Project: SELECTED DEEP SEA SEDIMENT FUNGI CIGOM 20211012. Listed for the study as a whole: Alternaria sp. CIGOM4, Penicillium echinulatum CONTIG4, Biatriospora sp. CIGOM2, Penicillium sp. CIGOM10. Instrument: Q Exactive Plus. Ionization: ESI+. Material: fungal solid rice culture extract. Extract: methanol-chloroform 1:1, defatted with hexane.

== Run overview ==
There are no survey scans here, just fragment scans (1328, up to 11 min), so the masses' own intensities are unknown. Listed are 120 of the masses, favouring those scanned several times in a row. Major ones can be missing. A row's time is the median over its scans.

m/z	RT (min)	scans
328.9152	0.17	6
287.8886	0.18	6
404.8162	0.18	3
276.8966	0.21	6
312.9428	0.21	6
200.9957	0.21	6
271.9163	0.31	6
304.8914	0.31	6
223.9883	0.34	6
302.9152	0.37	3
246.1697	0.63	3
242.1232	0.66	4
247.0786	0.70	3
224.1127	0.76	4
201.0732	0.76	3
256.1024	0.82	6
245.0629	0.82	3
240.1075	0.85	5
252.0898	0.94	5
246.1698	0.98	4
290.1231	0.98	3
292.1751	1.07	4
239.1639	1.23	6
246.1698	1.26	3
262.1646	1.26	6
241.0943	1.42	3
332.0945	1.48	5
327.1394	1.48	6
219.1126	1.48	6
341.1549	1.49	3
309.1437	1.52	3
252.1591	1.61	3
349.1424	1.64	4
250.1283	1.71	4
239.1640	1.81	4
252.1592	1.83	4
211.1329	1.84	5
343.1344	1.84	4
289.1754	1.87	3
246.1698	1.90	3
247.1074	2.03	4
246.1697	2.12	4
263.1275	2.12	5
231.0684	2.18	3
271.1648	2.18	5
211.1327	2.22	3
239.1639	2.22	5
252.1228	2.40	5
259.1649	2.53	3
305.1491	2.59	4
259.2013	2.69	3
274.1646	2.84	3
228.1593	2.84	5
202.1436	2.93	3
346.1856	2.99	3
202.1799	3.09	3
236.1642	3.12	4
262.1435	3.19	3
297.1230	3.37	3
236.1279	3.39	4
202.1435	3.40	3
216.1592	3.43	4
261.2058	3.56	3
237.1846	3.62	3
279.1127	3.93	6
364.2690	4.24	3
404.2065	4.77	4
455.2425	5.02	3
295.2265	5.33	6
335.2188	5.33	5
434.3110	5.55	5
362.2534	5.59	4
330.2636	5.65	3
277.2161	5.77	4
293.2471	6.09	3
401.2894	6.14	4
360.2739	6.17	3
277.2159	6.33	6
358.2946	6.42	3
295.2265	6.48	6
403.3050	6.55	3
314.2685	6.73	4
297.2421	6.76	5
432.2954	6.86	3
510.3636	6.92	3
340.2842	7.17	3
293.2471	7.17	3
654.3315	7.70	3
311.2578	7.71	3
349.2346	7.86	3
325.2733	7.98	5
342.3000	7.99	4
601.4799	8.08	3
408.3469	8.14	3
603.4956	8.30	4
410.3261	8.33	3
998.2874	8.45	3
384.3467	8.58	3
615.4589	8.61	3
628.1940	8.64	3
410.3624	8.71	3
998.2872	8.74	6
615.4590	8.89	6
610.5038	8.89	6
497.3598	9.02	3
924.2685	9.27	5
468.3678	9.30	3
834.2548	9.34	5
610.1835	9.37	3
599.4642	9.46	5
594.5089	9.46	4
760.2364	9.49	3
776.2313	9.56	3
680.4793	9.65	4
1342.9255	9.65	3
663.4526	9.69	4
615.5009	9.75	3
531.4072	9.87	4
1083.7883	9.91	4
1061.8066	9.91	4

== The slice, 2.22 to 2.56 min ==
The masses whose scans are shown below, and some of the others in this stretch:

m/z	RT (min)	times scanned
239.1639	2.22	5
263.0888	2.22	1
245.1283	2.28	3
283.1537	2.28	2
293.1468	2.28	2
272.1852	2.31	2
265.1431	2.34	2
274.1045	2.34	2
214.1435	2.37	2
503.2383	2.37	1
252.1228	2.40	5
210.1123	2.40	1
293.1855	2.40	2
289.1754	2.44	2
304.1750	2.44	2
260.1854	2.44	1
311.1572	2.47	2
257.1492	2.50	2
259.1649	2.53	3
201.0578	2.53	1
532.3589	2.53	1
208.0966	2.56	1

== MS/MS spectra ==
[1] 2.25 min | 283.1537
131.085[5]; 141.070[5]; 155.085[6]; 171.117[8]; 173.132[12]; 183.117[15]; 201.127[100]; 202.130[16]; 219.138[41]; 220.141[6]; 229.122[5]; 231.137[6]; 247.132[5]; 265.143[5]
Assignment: C15H23O5+; most likely C15H22O5 as [M+H]+. No structure assigned.
Ranked candidates for C15H22O5 [M+H]+: 15% CC(C)(O)C1=CCC23COC(C2)C(O)(C(=O)O)CCC13; 85% something else
Peaks: m/z 131.085 C10H11+ (loss of C5H12O5); m/z 141.070 C11H9+; m/z 155.085 C12H11+; m/z 171.117 C13H15+; m/z 173.132 C13H17+ (loss of C2H6O5); m/z 183.117 C14H15+; m/z 201.127 C14H17O+; m/z 219.138 C14H19O2+ (loss of CH2O2 + H2O); m/z 229.122 C15H17O2+ (loss of 3 H2O); m/z 247.132 C15H19O3+ (loss of 2 H2O); m/z 265.143 C15H21O4+ (loss of H2O)

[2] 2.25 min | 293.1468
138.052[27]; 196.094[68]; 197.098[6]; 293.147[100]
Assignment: C13H22N2NaO4+; most likely C13H22N2O4 as [M+Na]+. No structure assigned. Likely class: Carboxylic acids and derivatives.
Ranked candidates for C13H22N2O4 [M+Na]+: 6% CCC(C)C(NC(C)=O)C(=O)N1CCCC1C(=O)O (in silico); 4% CC(=O)NC(CC(C)C)C(=O)N1CCCC1C(=O)O; 90% something else
Peaks: m/z 138.052 C5H9NNaO2+ (loss of C8H13NO2); m/z 196.094 C8H15NNaO3+ (loss of C5H7NO); m/z 293.147 precursor

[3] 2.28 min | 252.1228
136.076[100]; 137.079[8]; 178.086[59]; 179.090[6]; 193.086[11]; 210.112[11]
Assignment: [M+H]+ of C13H17NO4; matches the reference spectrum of CCOC(=O)C(Cc1ccc(O)cc1)NC(C)=O.
Peaks: m/z 136.076 C8H10NO+ tyrosine immonium; m/z 178.086 C10H12NO2+ (*C(Cc1ccc(O)cc1)NC(C)=O); m/z 193.086 C11H13O3+ (*C(Cc1ccc(O)cc1)C(=O)OCC); m/z 210.112 C11H16NO3+ (loss of C2H2O)

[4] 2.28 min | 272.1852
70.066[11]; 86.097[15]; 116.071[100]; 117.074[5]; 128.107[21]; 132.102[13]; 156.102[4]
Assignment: C14H26NO4+; most likely C14H25NO4 as [M+H]+. No structure assigned.
Peaks: m/z 70.066 C4H8N+; m/z 86.097 C5H12N+ (loss of C9H14O4); m/z 116.071 C5H10NO2+ (loss of C9H16O2); m/z 128.107 C7H14NO+ (loss of C7H12O3); m/z 132.102 C6H14NO2+ (loss of C8H12O2)

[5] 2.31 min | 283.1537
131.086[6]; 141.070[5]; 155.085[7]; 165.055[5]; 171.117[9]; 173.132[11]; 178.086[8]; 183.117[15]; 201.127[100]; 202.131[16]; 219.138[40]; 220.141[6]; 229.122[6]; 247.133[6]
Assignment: C15H23O5+; most likely C15H22O5 as [M+H]+. No structure assigned.
Ranked candidates for C15H22O5 [M+H]+: 15% CC(C)(O)C1=CCC23COC(C2)C(O)(C(=O)O)CCC13; 85% something else
Peaks: m/z 131.086 C10H11+ (loss of C5H12O5); m/z 141.070 C11H9+; m/z 155.085 C12H11+; m/z 165.055 C9H9O3+ (loss of C6H14O2); m/z 171.117 C13H15+; m/z 173.132 C13H17+ (loss of C2H6O5); m/z 183.117 C14H15+; m/z 201.127 C14H17O+; m/z 219.138 C14H19O2+ (loss of CH2O2 + H2O); m/z 229.122 C15H17O2+ (loss of 3 H2O); m/z 247.133 C15H19O3+ (loss of 2 H2O)

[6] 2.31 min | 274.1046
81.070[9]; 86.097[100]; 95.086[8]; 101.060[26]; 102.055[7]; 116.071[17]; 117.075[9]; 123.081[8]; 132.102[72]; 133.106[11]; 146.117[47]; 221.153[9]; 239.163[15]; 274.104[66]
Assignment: Comes out with scan 3, and together they fit one molecule, C13H17NO4, as [M+H]+ there and [M+Na]+ here. Likely CCOC(=O)C(Cc1ccc(O)cc1)NC(C)=O (C13H17NO4, [M+Na]+). Another ion of the same compound would help confirm this.
Peaks: m/z 81.070 C6H9+ (loss of C7H8NNaO4); m/z 86.097 C5H12N+ (loss of C8H5NaO4); m/z 95.086 C7H11+ (loss of C6H6NNaO4); m/z 101.060 C5H9O2+ (loss of C8H8NNaO2); m/z 102.055 C4H8NO2+ (loss of C9H9NaO2); m/z 116.071 C5H10NO2+ (loss of C8H7NaO2); m/z 123.081 C8H11O+ (loss of C5H6NNaO3); m/z 132.102 C6H14NO2+ (loss of C7H3NaO2); m/z 274.104 precursor

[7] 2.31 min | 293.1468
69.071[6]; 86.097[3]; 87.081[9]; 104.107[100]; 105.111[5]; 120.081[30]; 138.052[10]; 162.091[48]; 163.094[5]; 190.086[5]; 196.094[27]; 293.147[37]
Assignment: C13H22N2NaO4+; most likely C13H22N2O4 as [M+Na]+. No structure assigned. This scan alone may not settle the call.
Peaks: m/z 69.071 C5H9+; m/z 87.081 C5H11O+; m/z 104.107 C5H14NO+ (loss of C8H8NNaO3); m/z 120.081 C8H10N+ (loss of C5H12NNaO4); m/z 138.052 C5H9NNaO2+ (loss of C8H13NO2); m/z 162.091 C10H12NO+; m/z 190.086 C11H12NO2+; m/z 196.094 C8H15NNaO3+ (loss of C5H7NO); m/z 293.147 precursor

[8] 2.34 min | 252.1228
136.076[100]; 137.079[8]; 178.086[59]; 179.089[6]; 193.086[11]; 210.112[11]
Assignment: Level 2: C13H17NO4 | [M+H]+ | CCOC(=O)C(Cc1ccc(O)cc1)NC(C)=O.
Peaks: m/z 136.076 C8H10NO+ tyrosine immonium; m/z 178.086 C10H12NO2+ (*C(Cc1ccc(O)cc1)NC(C)=O); m/z 193.086 C11H13O3+ (*C(Cc1ccc(O)cc1)C(=O)OCC); m/z 210.112 C11H16NO3+ (loss of C2H2O)

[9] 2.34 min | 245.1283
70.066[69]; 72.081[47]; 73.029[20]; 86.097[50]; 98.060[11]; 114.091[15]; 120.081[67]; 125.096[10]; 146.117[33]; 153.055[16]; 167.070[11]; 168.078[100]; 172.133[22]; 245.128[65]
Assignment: Ion formula C14H17N2O2+; adduct and structure open.
Peaks: m/z 70.066 C4H8N+ (loss of C10H9NO2); m/z 72.081 C4H10N+ (loss of C10H7NO2); m/z 73.029 C3H5O2+ (loss of C11H12N2); m/z 86.097 C5H12N+ (loss of C9H5NO2); m/z 98.060 C5H8NO+ (loss of C9H9NO); m/z 114.091 C6H12NO+ (loss of C8H5NO); m/z 120.081 C8H10N+ (loss of C6H7NO2); m/z 125.096 C8H13O+ (loss of C6H4N2O); m/z 245.128 precursor

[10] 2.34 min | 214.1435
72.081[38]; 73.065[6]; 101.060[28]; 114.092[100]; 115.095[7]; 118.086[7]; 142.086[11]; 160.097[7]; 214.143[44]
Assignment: Ion formula C11H20NO3+; adduct and structure open.
Peaks: m/z 72.081 C4H10N+ (loss of C7H10O3); m/z 73.065 C4H9O+ (loss of C7H11NO2); m/z 101.060 C5H9O2+ (loss of C6H11NO); m/z 114.092 C6H12NO+ (loss of C5H8O2); m/z 118.086 C5H12NO2+ (loss of C6H8O); m/z 142.086 C7H12NO2+ (loss of C4H8O); m/z 160.097 C7H14NO3+ (loss of C4H6); m/z 214.143 precursor

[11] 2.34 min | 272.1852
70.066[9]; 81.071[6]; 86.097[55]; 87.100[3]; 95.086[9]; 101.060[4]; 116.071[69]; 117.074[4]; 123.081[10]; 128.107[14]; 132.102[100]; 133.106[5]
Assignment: C14H26NO4+; most likely C14H25NO4 as [M+H]+. No structure assigned.
Peaks: m/z 70.066 C4H8N+; m/z 81.071 C6H9+ (loss of C8H17NO4); m/z 86.097 C5H12N+ (loss of C9H14O4); m/z 95.086 C7H11+ (loss of C7H15NO4); m/z 116.071 C5H10NO2+ (loss of C9H16O2); m/z 123.081 C8H11O+ (loss of C6H15NO3); m/z 128.107 C7H14NO+ (loss of C7H12O3); m/z 132.102 C6H14NO2+ (loss of C8H12O2)

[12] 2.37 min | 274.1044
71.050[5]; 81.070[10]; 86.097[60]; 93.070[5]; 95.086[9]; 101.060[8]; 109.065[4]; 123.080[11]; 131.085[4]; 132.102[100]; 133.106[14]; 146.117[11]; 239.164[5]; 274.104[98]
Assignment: Comes out with scan 3, and the two masses fit one molecule, C13H17NO4, as [M+H]+ there and [M+Na]+ here. Likely CCOC(=O)C(Cc1ccc(O)cc1)NC(C)=O (C13H17NO4, [M+Na]+). Another ion of the same compound would help confirm this.
Peaks: m/z 71.050 C4H7O+; m/z 81.070 C6H9+ (loss of C7H8NNaO4); m/z 86.097 C5H12N+ (loss of C8H5NaO4); m/z 93.070 C7H9+ (loss of C6H8NNaO4); m/z 95.086 C7H11+ (loss of C6H6NNaO4); m/z 101.060 C5H9O2+ (loss of C8H8NNaO2); m/z 109.065 C7H9O+ (*Cc1ccc(O)cc1); m/z 123.080 C8H11O+ (loss of C5H6NNaO3); m/z 131.085 C10H11+ (loss of C3H6NNaO4); m/z 132.102 C6H14NO2+ (loss of C7H3NaO2); m/z 274.104 precursor

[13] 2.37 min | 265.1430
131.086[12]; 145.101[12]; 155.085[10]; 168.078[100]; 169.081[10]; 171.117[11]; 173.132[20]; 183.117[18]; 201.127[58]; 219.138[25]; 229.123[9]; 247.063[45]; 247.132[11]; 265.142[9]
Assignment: Elutes with scan 1, and the two masses fit one molecule, C15H22O5, as [M+H]+ there and [M+H-H2O]+ here. So this ion is probably C15H21O4+.
Peaks: m/z 131.086 C10H11+ (loss of C5H10O4); m/z 145.101 C11H13+ (loss of C4H8O4); m/z 155.085 C12H11+; m/z 168.078 C9H12O3+•; m/z 171.117 C13H15+ (loss of C2H6O4); m/z 173.132 C13H17+ (loss of C2H4O4); m/z 183.117 C14H15+; m/z 201.127 C14H17O+ (loss of CH2O2 + H2O); m/z 219.138 C14H19O2+ (loss of CH2O2); m/z 229.123 C15H17O2+ (loss of 2 H2O); m/z 247.132 C15H19O3+ (loss of H2O); m/z 265.142 precursor

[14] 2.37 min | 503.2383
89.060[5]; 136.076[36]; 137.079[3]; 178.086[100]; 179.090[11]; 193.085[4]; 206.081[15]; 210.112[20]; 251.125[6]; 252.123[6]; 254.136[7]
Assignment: Comes out with scan 3, and the two masses fit one molecule, C13H17NO4, as [M+H]+ there and [2M+H]+ here. Likely CCOC(=O)C(Cc1ccc(O)cc1)NC(C)=O (C13H17NO4, [2M+H]+). Another ion of the same compound would help confirm this.
Peaks: m/z 89.060 C4H9O2+; m/z 136.076 C8H10NO+ tyrosine immonium; m/z 178.086 C10H12NO2+ (*C(Cc1ccc(O)cc1)NC(C)=O); m/z 206.081 C11H12NO3+; m/z 210.112 C11H16NO3+; m/z 251.125 C9H19N2O6+; m/z 252.123 C13H18NO4+

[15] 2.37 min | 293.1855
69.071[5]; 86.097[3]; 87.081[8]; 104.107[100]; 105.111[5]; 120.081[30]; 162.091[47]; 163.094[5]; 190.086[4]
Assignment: C16H25N2O3+; most likely C16H24N2O3 as [M+H]+. No structure assigned. Likely class: Carboxylic acids and derivatives.
Ranked candidates for C16H24N2O3 [M+H]+: 16% CC(=O)NC(Cc1ccccc1)C(=O)NCCCCCO (in silico); 84% something else
Peaks: m/z 69.071 C5H9+; m/z 87.081 C5H11O+; m/z 104.107 C5H14NO+ (loss of C11H11NO2); m/z 120.081 C8H10N+ (loss of C8H15NO3); m/z 162.091 C10H12NO+ (loss of C6H13NO2); m/z 190.086 C11H12NO2+ (loss of C5H13NO)

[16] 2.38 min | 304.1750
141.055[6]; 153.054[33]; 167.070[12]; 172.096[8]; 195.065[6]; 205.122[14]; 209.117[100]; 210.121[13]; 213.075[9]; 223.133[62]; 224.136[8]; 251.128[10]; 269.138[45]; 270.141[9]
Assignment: C14H26NO6+; most likely C14H22O6 as [M+NH4]+. No structure assigned.
Peaks: m/z 141.055 C7H9O3+ (loss of C7H17NO3); m/z 153.054 C8H9O3+; m/z 167.070 C9H11O3+; m/z 172.096 C8H14NO3+ (loss of C6H12O3); m/z 205.122 C13H17O2+; m/z 209.117 C12H17O3+; m/z 223.133 C13H19O3+; m/z 251.128 C14H19O4+ (loss of 2 H2O + NH3); m/z 269.138 C14H21O5+ (loss of H2O + NH3)

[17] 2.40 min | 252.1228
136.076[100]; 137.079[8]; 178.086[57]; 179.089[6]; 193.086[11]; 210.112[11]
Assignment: C13H17NO4, [M+H]+, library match (level 2). SMILES CCOC(=O)C(Cc1ccc(O)cc1)NC(C)=O Regioisomers cannot be ruled out by MS2.
Peaks: m/z 136.076 C8H10NO+ tyrosine immonium; m/z 178.086 C10H12NO2+ (*C(Cc1ccc(O)cc1)NC(C)=O); m/z 193.086 C11H13O3+ (*C(Cc1ccc(O)cc1)C(=O)OCC); m/z 210.112 C11H16NO3+ (loss of C2H2O)

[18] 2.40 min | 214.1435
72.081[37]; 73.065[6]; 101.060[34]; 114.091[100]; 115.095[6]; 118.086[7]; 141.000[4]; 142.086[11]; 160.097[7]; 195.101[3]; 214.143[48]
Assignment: Ion formula C11H20NO3+; adduct and structure open.
Peaks: m/z 72.081 C4H10N+ (loss of C7H10O3); m/z 73.065 C4H9O+ (loss of C7H11NO2); m/z 101.060 C5H9O2+ (loss of C6H11NO); m/z 114.091 C6H12NO+ (loss of C5H8O2); m/z 118.086 C5H12NO2+ (loss of C6H8O); m/z 142.086 C7H12NO2+ (loss of C4H8O); m/z 160.097 C7H14NO3+ (loss of C4H6); m/z 214.143 precursor

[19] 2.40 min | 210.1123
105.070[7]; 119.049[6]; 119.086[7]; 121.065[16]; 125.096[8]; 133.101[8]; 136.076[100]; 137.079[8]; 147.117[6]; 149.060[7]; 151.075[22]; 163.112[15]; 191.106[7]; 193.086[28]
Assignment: Ion formula C11H16NO3+; adduct and structure open.
Peaks: m/z 105.070 C8H9+ (loss of C3H7NO3); m/z 119.049 C8H7O+ (loss of C3H9NO2); m/z 119.086 C9H11+ (loss of C2H5NO3); m/z 121.065 C8H9O+ (loss of C3H7NO2); m/z 125.096 C8H13O+ (loss of C3H3NO2); m/z 133.101 C10H13+ (loss of CH3NO3); m/z 136.076 C8H10NO+ (loss of C3H6O2); m/z 149.060 C9H9O2+ (loss of C2H7NO); m/z 151.075 C9H11O2+ (loss of C2H5NO); m/z 193.086 C11H13O3+ (loss of NH3)

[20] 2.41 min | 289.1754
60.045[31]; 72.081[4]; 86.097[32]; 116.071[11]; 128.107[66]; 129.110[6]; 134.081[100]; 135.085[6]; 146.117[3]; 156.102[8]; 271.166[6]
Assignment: C13H25N2O5+; most likely C13H24N2O5 as [M+H]+. No structure assigned.
Peaks: m/z 60.045 C2H6NO+; m/z 86.097 C5H12N+; m/z 116.071 C5H10NO2+ (loss of C8H15NO3); m/z 128.107 C7H14NO+ (loss of C6H11NO4); m/z 134.081 C5H12NO3+ (loss of C8H13NO2); m/z 156.102 C8H14NO2+ (loss of C5H11NO3); m/z 271.166 C13H23N2O4+ (loss of H2O)

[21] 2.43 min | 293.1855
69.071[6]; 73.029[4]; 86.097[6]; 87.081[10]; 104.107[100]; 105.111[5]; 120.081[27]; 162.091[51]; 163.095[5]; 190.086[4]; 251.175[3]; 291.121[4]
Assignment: C16H25N2O3+; most likely C16H24N2O3 as [M+H]+. No structure assigned. Likely class: Carboxylic acids and derivatives.
Ranked candidates for C16H24N2O3 [M+H]+: 16% CC(=O)NC(Cc1ccccc1)C(=O)NCCCCCO (in silico); 84% something else
Peaks: m/z 69.071 C5H9+; m/z 86.097 C5H12N+; m/z 87.081 C5H11O+; m/z 104.107 C5H14NO+ (loss of C11H11NO2); m/z 120.081 C8H10N+ (loss of C8H15NO3); m/z 162.091 C10H12NO+ (loss of C6H13NO2); m/z 190.086 C11H12NO2+ (loss of C5H13NO)

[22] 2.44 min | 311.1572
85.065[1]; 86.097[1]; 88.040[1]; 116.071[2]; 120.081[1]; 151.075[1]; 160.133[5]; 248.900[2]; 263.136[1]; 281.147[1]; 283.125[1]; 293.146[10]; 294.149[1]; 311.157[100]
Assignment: Elutes with scan 20, and the two masses fit one molecule, C13H24N2O5, as [M+H]+ there and [M+Na]+ here. So this ion is probably C13H24N2NaO5+.

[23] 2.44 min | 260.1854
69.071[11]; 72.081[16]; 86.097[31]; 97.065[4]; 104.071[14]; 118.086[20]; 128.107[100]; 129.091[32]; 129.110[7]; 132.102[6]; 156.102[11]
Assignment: Ion formula C13H26NO4+; adduct and structure open.
Peaks: m/z 69.071 C5H9+ (loss of C8H17NO4); m/z 72.081 C4H10N+ (loss of C9H16O4); m/z 86.097 C5H12N+ (loss of C8H14O4); m/z 97.065 C6H9O+ (loss of C7H17NO3); m/z 104.071 C4H10NO2+ (loss of C9H16O2); m/z 118.086 C5H12NO2+ (loss of C8H14O2); m/z 128.107 C7H14NO+ (loss of C6H12O3); m/z 129.091 C7H13O2+ (loss of C6H13NO2); m/z 132.102 C6H14NO2+ (loss of C7H12O2); m/z 156.102 C8H14NO2+ (loss of C5H12O2)

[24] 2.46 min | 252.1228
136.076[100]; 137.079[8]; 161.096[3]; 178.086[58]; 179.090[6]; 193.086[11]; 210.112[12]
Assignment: C13H17NO4, [M+H]+, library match (level 2). SMILES CCOC(=O)C(Cc1ccc(O)cc1)NC(C)=O Regioisomers cannot be ruled out by MS2.
Peaks: m/z 136.076 C8H10NO+ tyrosine immonium; m/z 178.086 C10H12NO2+ (*C(Cc1ccc(O)cc1)NC(C)=O); m/z 193.086 C11H13O3+ (*C(Cc1ccc(O)cc1)C(=O)OCC); m/z 210.112 C11H16NO3+ (loss of C2H2O)

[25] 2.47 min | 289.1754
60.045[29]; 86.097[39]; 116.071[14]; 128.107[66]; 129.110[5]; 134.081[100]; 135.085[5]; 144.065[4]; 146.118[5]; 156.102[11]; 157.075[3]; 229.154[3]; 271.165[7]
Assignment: C13H25N2O5+; most likely C13H24N2O5 as [M+H]+. No structure assigned.
Peaks: m/z 60.045 C2H6NO+; m/z 86.097 C5H12N+; m/z 116.071 C5H10NO2+ (loss of C8H15NO3); m/z 128.107 C7H14NO+ (loss of C6H11NO4); m/z 134.081 C5H12NO3+ (loss of C8H13NO2); m/z 146.118 C7H16NO2+ (loss of C6H9NO3); m/z 156.102 C8H14NO2+ (loss of C5H11NO3); m/z 271.165 C13H23N2O4+ (loss of H2O)

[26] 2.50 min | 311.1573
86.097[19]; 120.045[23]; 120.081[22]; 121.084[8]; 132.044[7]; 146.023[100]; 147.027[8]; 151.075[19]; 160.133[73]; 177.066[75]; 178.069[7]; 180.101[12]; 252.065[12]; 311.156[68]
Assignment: Comes out with scan 20, and together they fit one molecule, C13H24N2O5, as [M+H]+ there and [M+Na]+ here. From this scan alone: Small ions: 160.133 C8H18NO2+, 120.081 C8H10N+, 86.097 C5H12N+. Often a marker: 120.081 (phenylalanine immonium), 86.097 (leucine or isoleucine immonium); isomers are possible. Formula: undetermined. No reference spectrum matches.

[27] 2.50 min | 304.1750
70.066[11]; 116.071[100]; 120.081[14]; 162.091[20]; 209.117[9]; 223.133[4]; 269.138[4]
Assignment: Ion formula probably C14H26NO6+.
Peaks: m/z 70.066 C4H8N+; m/z 116.071 C5H10NO2+ (loss of C9H16O4); m/z 120.081 C8H10N+; m/z 162.091 C10H12NO+; m/z 209.117 C12H17O3+; m/z 223.133 C13H19O3+

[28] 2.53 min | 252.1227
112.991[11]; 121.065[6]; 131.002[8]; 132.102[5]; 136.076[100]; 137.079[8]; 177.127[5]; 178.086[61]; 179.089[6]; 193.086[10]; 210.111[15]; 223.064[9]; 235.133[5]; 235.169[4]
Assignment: Likely CCOC(=O)C(Cc1ccc(O)cc1)NC(C)=O (C13H17NO4, [M+H]+).
Ranked candidates for C13H17NO4 [M+H]+: 79% CCOC(=O)C(Cc1ccc(O)cc1)NC(C)=O; 21% something else
Peaks: m/z 121.065 C8H9O+ (loss of C5H9NO3); m/z 132.102 C6H14NO2+ (loss of C7H4O2); m/z 136.076 C8H10NO+ tyrosine immonium; m/z 177.127 C12H17O+ (loss of CHNO3); m/z 178.086 C10H12NO2+ (*C(Cc1ccc(O)cc1)NC(C)=O); m/z 193.086 C11H13O3+ (*C(Cc1ccc(O)cc1)C(=O)OCC)

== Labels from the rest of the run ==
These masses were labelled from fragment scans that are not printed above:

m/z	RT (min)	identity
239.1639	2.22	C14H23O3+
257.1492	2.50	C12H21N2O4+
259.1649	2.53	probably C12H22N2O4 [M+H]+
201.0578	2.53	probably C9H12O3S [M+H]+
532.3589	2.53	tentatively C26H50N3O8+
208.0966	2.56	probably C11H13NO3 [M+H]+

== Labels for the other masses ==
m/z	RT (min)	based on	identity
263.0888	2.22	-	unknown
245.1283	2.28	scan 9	C14H17N2O2+
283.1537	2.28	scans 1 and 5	probably C15H22O5 [M+H]+
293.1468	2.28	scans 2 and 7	probably C13H22N2O4 [M+Na]+
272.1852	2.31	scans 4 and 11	probably C14H25NO4 [M+H]+
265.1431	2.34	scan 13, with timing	probably [M+H-H2O]+ of the molecule that gives 283.1537 (C15H22O5)
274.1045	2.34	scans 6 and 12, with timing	probably [M+Na]+ of the molecule that gives 252.1228 (putatively CCOC(=O)C(Cc1ccc(O)cc1)NC(C)=O)
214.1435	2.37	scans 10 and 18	C11H20NO3+
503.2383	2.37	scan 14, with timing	probably [2M+H]+ of the molecule that gives 252.1228 (putatively CCOC(=O)C(Cc1ccc(O)cc1)NC(C)=O)
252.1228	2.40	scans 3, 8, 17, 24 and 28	putatively CCOC(=O)C(Cc1ccc(O)cc1)NC(C)=O, C13H17NO4 [M+H]+
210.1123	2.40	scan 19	C11H16NO3+
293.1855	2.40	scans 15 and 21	probably C16H24N2O3 [M+H]+
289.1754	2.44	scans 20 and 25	probably C13H24N2O5 [M+H]+
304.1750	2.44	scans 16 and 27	probably C14H22O6 [M+NH4]+
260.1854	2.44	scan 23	C13H26NO4+
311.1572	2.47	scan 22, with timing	probably [M+Na]+ of the molecule that gives 289.1754 (C13H24N2O5)

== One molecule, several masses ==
- At 2.28 min, 2 masses probably come from one molecule, C15H22O5: 283.1537 [M+H]+ and 265.1431 [M+H-H2O]+.
- At 2.40 min, 3 masses probably come from one molecule, putatively CCOC(=O)C(Cc1ccc(O)cc1)NC(C)=O (C13H17NO4): 252.1228 [M+H]+, 274.1045 [M+Na]+ and 503.2383 [2M+H]+.
- At 2.44 min, 2 masses probably come from one molecule, C13H24N2O5: 289.1754 [M+H]+ and 311.1572 [M+Na]+.